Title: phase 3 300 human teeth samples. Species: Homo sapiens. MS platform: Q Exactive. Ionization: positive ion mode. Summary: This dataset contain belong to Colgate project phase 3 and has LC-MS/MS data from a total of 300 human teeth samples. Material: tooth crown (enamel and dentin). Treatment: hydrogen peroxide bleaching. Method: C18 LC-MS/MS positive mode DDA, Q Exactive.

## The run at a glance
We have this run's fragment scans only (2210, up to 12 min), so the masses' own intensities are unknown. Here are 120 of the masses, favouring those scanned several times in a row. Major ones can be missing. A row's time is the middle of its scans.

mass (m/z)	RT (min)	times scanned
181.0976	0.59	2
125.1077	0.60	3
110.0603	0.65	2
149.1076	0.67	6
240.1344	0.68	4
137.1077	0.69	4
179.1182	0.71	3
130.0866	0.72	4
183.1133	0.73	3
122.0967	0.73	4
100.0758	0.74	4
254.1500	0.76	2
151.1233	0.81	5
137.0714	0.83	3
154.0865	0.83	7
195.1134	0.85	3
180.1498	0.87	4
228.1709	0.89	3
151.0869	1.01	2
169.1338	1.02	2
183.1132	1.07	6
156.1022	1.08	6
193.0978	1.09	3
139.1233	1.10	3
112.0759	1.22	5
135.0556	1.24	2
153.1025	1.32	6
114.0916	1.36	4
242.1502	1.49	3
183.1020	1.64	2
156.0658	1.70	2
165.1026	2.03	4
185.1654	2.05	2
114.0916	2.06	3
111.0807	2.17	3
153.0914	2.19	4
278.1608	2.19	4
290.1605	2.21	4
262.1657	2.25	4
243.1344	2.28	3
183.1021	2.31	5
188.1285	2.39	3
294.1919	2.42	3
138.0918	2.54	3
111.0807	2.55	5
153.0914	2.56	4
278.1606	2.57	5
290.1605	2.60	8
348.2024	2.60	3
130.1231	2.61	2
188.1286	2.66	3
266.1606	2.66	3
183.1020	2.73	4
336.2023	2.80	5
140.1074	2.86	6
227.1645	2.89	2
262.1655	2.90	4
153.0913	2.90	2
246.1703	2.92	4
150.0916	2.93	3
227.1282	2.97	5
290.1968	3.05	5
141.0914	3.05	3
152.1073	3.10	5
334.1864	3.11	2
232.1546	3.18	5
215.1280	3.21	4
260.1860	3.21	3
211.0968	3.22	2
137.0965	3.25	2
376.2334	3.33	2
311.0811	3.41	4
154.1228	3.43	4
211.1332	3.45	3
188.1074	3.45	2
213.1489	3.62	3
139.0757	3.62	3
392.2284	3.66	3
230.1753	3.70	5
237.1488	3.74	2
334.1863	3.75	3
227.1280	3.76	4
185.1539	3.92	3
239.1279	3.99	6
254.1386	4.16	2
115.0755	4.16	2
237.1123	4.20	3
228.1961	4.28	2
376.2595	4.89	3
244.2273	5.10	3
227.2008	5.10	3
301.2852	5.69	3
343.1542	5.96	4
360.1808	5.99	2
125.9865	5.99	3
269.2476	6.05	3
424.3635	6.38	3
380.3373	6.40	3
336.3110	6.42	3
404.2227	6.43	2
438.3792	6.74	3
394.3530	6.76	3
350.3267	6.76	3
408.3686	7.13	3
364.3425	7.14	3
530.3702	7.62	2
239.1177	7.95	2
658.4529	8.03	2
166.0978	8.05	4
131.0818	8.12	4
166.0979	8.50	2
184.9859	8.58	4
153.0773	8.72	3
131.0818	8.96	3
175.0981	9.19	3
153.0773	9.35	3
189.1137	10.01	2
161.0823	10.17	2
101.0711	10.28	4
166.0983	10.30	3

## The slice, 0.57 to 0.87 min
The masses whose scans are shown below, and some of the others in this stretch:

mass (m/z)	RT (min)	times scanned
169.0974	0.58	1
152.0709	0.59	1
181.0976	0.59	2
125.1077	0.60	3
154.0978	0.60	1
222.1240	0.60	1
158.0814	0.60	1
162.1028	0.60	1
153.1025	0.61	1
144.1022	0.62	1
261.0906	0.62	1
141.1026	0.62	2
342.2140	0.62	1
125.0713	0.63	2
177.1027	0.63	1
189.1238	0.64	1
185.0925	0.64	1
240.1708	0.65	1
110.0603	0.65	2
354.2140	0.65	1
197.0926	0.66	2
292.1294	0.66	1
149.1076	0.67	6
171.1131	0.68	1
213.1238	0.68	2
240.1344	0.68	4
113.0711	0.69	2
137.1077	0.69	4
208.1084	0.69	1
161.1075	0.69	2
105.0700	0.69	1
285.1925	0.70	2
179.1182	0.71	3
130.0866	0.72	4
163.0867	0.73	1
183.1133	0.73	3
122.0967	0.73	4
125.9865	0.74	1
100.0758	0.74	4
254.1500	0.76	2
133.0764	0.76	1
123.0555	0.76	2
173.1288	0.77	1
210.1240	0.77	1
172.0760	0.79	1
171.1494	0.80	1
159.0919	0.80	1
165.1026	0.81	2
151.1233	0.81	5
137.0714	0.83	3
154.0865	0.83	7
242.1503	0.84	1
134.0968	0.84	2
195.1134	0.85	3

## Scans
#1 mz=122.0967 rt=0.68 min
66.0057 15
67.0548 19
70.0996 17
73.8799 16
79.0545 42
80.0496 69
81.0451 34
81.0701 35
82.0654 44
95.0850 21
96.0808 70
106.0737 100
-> Ion formula C8H12N+; adduct and structure open.
Peak formulas, by exact mass: m/z 67.0548 C5H7+ (loss of C3H5N); m/z 79.0545 C6H7+ (loss of C2H5N); m/z 80.0496 C5H6N+ (loss of C3H6); m/z 81.0701 C6H9+ (loss of C2H3N); m/z 82.0654 C5H8N+ (loss of C3H4); m/z 95.0850 C7H11+ (loss of HCN); m/z 96.0808 C6H10N+ (loss of C2H2)

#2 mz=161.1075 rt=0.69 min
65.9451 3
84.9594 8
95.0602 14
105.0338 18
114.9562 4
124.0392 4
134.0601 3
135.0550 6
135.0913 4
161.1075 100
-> Ion formula C10H13N2+; adduct and structure open. This scan alone may not settle the call.

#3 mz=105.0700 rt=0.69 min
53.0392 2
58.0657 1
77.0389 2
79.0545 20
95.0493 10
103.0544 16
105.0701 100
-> Ion formula C8H9+; adduct and structure open.

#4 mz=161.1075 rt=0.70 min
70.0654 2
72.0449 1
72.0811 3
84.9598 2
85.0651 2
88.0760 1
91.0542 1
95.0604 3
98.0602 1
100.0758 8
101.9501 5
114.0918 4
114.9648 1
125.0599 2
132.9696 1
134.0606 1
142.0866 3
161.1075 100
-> Ion formula C10H13N2+; adduct and structure open. This scan alone may not settle the call.

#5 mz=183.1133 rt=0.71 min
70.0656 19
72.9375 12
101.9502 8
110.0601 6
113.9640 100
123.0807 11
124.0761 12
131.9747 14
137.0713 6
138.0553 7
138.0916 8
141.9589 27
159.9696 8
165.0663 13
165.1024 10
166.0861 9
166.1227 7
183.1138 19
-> Best ion formula, uncertain: C9H15N2O2+. This scan alone may not settle the call. Some main peaks are unassigned, so the spectrum may be mixed.

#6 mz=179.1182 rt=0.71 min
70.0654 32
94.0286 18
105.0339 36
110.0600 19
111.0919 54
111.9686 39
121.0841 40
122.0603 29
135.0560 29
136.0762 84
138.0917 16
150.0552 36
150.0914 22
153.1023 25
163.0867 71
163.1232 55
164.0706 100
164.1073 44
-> Best ion formula, uncertain: C10H15N2O+.
Peak formulas, by exact mass: m/z 70.0654 C4H8N+ (loss of C6H7NO); m/z 94.0286 C5H4NO+ (loss of C5H11N); m/z 105.0339 C7H5O+ (loss of C3H10N2); m/z 110.0600 C6H8NO+ (loss of C4H7N); m/z 111.0919 C6H11N2+ (loss of C4H4O); m/z 122.0603 C7H8NO+ (loss of C3H7N); m/z 135.0560 C7H7N2O+ (loss of C3H8); m/z 136.0762 C8H10NO+ (loss of C2H5N); m/z 138.0917 C8H12NO+ (loss of C2H3N); m/z 150.0914 C9H12NO+ (loss of CH3N); m/z 153.1023 C8H13N2O+ (loss of C2H2); m/z 163.0867 C9H11N2O+ (loss of CH4)

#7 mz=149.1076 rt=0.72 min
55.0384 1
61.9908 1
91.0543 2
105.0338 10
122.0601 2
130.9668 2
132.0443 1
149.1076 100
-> Ion formula C9H13N2+; adduct and structure open. This scan alone may not settle the call.

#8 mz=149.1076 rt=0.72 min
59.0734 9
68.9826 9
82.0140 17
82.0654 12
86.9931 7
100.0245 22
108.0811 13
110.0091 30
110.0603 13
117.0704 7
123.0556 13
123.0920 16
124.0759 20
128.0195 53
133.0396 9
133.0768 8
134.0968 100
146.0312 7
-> Ion formula C9H13N2+; adduct and structure open. This scan alone may not settle the call. Some main peaks are unassigned, so the spectrum may be mixed.

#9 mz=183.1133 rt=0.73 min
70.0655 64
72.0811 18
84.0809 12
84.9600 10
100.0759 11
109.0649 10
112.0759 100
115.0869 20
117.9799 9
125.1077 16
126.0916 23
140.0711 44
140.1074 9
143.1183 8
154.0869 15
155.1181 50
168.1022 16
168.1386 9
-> Best ion formula, uncertain: C9H15N2O2+.
Peak formulas, by exact mass: m/z 70.0655 C4H8N+ (loss of C5H7NO2); m/z 72.0811 C4H10N+ (loss of C5H5NO2); m/z 84.0809 C5H10N+ (loss of C4H5NO2); m/z 100.0759 C5H10NO+ (loss of C4H5NO); m/z 109.0649 C7H9O+ (loss of C2H6N2O); m/z 112.0759 C6H10NO+ (loss of C3H5NO); m/z 115.0869 C5H11N2O+ (loss of C4H4O); m/z 125.1077 C7H13N2+ (loss of C2H2O2); m/z 126.0916 C7H12NO+ (loss of C2H3NO); m/z 140.0711 C7H10NO2+ (loss of C2H5N); m/z 140.1074 C8H14NO+ (loss of HNCO); m/z 154.0869 C8H12NO2+ (loss of CH3N); m/z 155.1181 C8H15N2O+ (loss of CO)

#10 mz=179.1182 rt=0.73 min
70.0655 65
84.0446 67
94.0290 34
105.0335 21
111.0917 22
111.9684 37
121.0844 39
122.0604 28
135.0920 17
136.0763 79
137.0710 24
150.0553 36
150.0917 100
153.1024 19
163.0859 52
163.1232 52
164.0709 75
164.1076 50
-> Best ion formula, uncertain: C10H15N2O+.
Peak formulas, by exact mass: m/z 70.0655 C4H8N+ (loss of C6H7NO); m/z 84.0446 C4H6NO+ (loss of C6H9N); m/z 94.0290 C5H4NO+ (loss of C5H11N); m/z 105.0335 C7H5O+ (loss of C3H10N2); m/z 111.0917 C6H11N2+ (loss of C4H4O); m/z 122.0604 C7H8NO+ (loss of C3H7N); m/z 135.0920 C8H11N2+ (loss of C2H4O); m/z 136.0763 C8H10NO+ (loss of C2H5N); m/z 137.0710 C7H9N2O+ (loss of C3H6); m/z 150.0917 C9H12NO+ (loss of CH3N); m/z 153.1024 C8H13N2O+ (loss of C2H2)

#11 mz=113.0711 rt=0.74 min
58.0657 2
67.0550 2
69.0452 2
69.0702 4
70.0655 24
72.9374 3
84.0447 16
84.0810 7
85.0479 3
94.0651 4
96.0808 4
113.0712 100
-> Ion C5H9N2O+, likely [M+H]+ of C5H8N2O; structure open.
Chance of each structure for C5H8N2O [M+H]+: 4-methyl-5,6-dihydro-1H-pyrimidin-2-one, CC1=NC(=O)NCC1, p=0.23; none of these, p=0.77
Peak formulas, by exact mass: m/z 58.0657 C3H8N+ (loss of C2HNO); m/z 69.0452 C3H5N2+ (loss of C2H4O); m/z 70.0655 C4H8N+ (loss of HNCO); m/z 84.0447 C4H6NO+ (loss of CH3N); m/z 113.0712 precursor

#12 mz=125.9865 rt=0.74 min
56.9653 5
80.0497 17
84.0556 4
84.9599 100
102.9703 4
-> Probably not a sample metabolite as such: calcium adduct ion, CaC3H4NO2+.

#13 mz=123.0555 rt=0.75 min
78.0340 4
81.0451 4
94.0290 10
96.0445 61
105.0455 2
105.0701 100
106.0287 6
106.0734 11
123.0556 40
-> Ion C6H7N2O+, likely [M+H]+ of C6H6N2O; structure open.

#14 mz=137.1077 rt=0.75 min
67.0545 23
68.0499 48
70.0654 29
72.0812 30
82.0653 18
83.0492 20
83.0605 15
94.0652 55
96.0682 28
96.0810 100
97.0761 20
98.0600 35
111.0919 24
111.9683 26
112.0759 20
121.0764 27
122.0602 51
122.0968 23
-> Best ion formula, uncertain: C8H13N2+.
Peak formulas, by exact mass: m/z 67.0545 C5H7+ (loss of C3H6N2); m/z 68.0499 C4H6N+ (loss of C4H7N); m/z 70.0654 C4H8N+ (loss of C4H5N); m/z 72.0812 C4H10N+ (loss of C4H3N); m/z 82.0653 C5H8N+ (loss of C3H5N); m/z 83.0605 C4H7N2+ (loss of C4H6); m/z 94.0652 C6H8N+ (loss of C2H5N); m/z 96.0810 C6H10N+ (loss of C2H3N); m/z 97.0761 C5H9N2+ (loss of C3H4); m/z 111.0919 C6H11N2+ (loss of C2H2); m/z 121.0764 C7H9N2+ (loss of CH4)

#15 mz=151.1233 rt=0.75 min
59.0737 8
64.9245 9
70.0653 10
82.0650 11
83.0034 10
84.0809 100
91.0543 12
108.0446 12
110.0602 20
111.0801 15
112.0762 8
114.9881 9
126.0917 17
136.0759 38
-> Ion C9H15N2+, likely [M+H]+ of C9H14N2; structure open. This scan alone may not settle the call.
Chance of each structure for C9H14N2 [M+H]+: N'-[(1Z,3Z)-penta-1,3-dienyl]but-2-enimidamide, CC=CC=CN=C(N)C=CC, p=0.07; 2-methyl-1-(pyrrol-1-ylmethyl)cyclopropan-1-amine, CC1CC1(N)Cn1cccc1, p=0.03; 6-iminonona-1,4,7-trien-4-amine, C=CCC(N)=CC(=N)C=CC, p=0.03; none of these, p=0.87
Peak formulas, by exact mass: m/z 70.0653 C4H8N+ (loss of C5H7N); m/z 82.0650 C5H8N+ (loss of C4H7N); m/z 84.0809 C5H10N+ (loss of C4H5N); m/z 91.0543 C7H7+ (loss of C2H8N2)

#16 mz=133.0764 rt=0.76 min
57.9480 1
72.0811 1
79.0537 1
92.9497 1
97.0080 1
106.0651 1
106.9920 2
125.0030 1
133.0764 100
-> Best ion formula, uncertain: C8H9N2+. This scan alone may not settle the call.

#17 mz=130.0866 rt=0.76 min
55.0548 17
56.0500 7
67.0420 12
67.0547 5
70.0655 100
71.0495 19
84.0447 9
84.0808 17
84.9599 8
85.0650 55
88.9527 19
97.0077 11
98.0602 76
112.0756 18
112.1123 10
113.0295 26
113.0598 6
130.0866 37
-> Ion C6H12NO2+, likely [M+H]+ of C6H11NO2; structure open.
Peak formulas, by exact mass: m/z 55.0548 C4H7+ (loss of C2H5NO2); m/z 56.0500 C3H6N+ (loss of C3H6O2); m/z 67.0547 C5H7+ (loss of CH5NO2); m/z 70.0655 C4H8N+ (loss of C2H4O2); m/z 71.0495 C4H7O+ (loss of C2H5NO); m/z 84.0447 C4H6NO+ (loss of C2H6O); m/z 84.0808 C5H10N+ (loss of CH2O2); m/z 85.0650 C5H9O+ (loss of CH3NO); m/z 98.0602 C5H8NO+ (loss of CH4O); m/z 112.0756 C6H10NO+ (loss of H2O); m/z 113.0598 C6H9O2+ (loss of NH3); m/z 130.0866 precursor

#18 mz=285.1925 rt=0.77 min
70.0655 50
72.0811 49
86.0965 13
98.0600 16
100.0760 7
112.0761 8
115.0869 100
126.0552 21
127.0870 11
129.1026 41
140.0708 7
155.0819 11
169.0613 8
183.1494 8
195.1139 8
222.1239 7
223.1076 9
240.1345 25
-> Ion C13H25N4O3+, likely [M+H]+ of C13H24N4O3; structure open. This scan alone may not settle the call.
Peak formulas, by exact mass: m/z 70.0655 C4H8N+; m/z 72.0811 C4H10N+; m/z 86.0965 C5H12N+ (loss of C8H13N3O3); m/z 98.0600 C5H8NO+ (loss of C8H17N3O2); m/z 100.0760 C5H10NO+ (loss of C8H15N3O2); m/z 112.0761 C6H10NO+ (loss of C7H15N3O2); m/z 115.0869 C5H11N2O+ (loss of C8H14N2O2); m/z 126.0552 C6H8NO2+ (loss of C7H17N3O); m/z 127.0870 C6H11N2O+ (loss of C7H14N2O2); m/z 129.1026 C6H13N2O+ (loss of C7H12N2O2); m/z 140.0708 C7H10NO2+ (loss of C6H15N3O); m/z 155.0819 C7H11N2O2+ (loss of C6H14N2O); m/z 169.0613 C7H9N2O3+ (loss of C6H16N2); m/z 183.1494 C10H19N2O+ (loss of C3H6N2O2); m/z 195.1139 C10H15N2O2+ (loss of C3H10N2O); m/z 222.1239 C11H16N3O2+; m/z 240.1345 C11H18N3O3+ (loss of C2H7N)

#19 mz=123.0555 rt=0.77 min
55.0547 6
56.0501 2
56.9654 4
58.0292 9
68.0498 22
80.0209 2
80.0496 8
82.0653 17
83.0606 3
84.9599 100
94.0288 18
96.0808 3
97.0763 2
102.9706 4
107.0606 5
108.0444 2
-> Best ion formula, uncertain: C6H7N2O+. Some main peaks are unassigned, so the spectrum may be mixed.

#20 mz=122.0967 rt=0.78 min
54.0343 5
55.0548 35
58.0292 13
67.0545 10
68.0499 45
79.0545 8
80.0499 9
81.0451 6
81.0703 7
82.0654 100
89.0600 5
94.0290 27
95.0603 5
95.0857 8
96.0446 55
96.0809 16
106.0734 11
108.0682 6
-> Ion formula C8H12N+; adduct and structure open. This scan alone may not settle the call.
Peak formulas, by exact mass: m/z 54.0343 C3H4N+ (loss of C5H8); m/z 55.0548 C4H7+ (loss of C4H5N); m/z 67.0545 C5H7+ (loss of C3H5N); m/z 68.0499 C4H6N+ (loss of C4H6); m/z 79.0545 C6H7+ (loss of C2H5N); m/z 80.0499 C5H6N+ (loss of C3H6); m/z 81.0703 C6H9+ (loss of C2H3N); m/z 82.0654 C5H8N+ (loss of C3H4); m/z 95.0857 C7H11+ (loss of HCN); m/z 96.0809 C6H10N+ (loss of C2H2)

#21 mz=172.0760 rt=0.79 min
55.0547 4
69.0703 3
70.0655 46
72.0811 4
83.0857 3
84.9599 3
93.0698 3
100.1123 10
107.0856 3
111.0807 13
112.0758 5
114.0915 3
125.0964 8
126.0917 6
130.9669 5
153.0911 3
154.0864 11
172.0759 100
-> Best ion formula, uncertain: C11H10NO+. This ion alone may not settle the call.

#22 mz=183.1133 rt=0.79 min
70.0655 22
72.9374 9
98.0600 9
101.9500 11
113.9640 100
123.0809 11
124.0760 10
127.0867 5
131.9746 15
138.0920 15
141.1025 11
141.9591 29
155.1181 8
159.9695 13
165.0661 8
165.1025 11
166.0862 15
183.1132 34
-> Best ion formula, uncertain: C9H15N2O2+. This scan alone may not settle the call. Some main peaks are unassigned, so the spectrum may be mixed.

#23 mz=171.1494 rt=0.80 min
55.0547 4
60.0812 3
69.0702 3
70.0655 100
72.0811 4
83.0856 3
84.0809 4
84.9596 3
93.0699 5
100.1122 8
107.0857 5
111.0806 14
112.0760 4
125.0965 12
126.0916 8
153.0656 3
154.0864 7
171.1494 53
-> Ion C9H19N2O+, likely [M+H]+ of C9H18N2O; structure open. Likely class: Carboxylic acids and derivatives.
Peak formulas, by exact mass: m/z 55.0547 C4H7+ (loss of C5H12N2O); m/z 70.0655 C4H8N+ (loss of C5H11NO); m/z 93.0699 C7H9+; m/z 100.1122 C6H14N+ (loss of C3H5NO); m/z 107.0857 C8H11+; m/z 111.0806 C7H11O+ (loss of C2H8N2); m/z 125.0965 C8H13O+ (loss of CH6N2); m/z 126.0916 C7H12NO+ (loss of C2H7N); m/z 171.1494 precursor

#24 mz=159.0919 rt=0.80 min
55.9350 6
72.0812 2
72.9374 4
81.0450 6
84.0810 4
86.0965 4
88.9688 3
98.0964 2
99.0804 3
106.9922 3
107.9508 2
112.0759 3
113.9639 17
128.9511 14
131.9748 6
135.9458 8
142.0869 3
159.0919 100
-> Ion C10H11N2+, likely [M+H]+ of C10H10N2; structure open.

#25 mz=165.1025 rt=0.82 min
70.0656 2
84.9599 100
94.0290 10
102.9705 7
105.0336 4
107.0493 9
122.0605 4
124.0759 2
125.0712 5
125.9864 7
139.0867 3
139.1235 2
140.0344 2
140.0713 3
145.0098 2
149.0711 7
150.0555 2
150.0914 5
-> Best ion formula, uncertain: C9H13N2O+. Some main peaks are unassigned, so the spectrum may be mixed.

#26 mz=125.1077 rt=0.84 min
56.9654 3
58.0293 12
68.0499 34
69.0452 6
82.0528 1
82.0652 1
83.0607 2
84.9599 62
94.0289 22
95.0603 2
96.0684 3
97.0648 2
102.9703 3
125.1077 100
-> Best ion formula, uncertain: C7H13N2+. This scan alone may not settle the call.

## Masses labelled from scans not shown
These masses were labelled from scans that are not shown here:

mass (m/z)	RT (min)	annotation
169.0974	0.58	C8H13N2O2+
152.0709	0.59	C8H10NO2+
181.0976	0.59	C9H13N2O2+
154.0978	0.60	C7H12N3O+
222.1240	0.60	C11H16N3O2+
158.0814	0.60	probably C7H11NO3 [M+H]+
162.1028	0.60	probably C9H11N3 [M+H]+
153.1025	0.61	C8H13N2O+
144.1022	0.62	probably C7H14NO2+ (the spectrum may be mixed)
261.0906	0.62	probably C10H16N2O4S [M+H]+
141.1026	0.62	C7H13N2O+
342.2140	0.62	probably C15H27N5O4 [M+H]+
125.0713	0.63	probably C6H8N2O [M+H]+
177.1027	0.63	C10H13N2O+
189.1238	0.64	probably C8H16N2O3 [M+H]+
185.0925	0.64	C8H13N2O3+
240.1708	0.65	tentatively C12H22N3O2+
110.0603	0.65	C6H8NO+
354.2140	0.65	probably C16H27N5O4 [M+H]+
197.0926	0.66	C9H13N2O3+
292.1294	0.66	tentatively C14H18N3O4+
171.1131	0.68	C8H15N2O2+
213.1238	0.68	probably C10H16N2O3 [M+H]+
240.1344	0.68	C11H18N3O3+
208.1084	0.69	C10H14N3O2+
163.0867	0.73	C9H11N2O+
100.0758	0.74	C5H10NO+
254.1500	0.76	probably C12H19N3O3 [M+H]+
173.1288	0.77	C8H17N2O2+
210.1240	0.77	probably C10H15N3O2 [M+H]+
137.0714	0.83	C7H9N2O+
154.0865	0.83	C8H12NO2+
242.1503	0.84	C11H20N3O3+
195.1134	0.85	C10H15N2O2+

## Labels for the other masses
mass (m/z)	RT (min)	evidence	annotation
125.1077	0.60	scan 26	tentatively C7H13N2+
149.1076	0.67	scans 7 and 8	probably C9H13N2+
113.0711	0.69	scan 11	probably C5H8N2O [M+H]+
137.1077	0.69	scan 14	tentatively C8H13N2+
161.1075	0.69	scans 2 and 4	probably C10H13N2+
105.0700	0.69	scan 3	probably C8H9+
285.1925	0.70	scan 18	probably C13H24N4O3 [M+H]+
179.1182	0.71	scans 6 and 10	tentatively C10H15N2O+
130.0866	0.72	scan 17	probably C6H11NO2 [M+H]+
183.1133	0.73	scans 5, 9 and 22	tentatively C9H15N2O2+ (the spectrum may be mixed)
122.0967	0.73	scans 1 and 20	C8H12N+
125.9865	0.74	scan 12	probably a calcium adduct ion
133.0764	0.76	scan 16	tentatively C8H9N2+
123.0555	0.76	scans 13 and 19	probably C6H6N2O [M+H]+
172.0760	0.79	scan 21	tentatively C11H10NO+
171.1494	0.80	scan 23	probably C9H18N2O [M+H]+
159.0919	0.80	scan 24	probably C10H10N2 [M+H]+
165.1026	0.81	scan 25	tentatively C9H13N2O+ (the spectrum may be mixed)
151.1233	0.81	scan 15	probably C9H14N2 [M+H]+
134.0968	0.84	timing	probably [M+H-NH3]+ of the molecule that gives 151.1233 (C9H14N2)

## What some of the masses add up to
- At 0.81 min, 2 masses probably come from one molecule, C9H14N2: 151.1233 [M+H]+ and 134.0968 [M+H-NH3]+.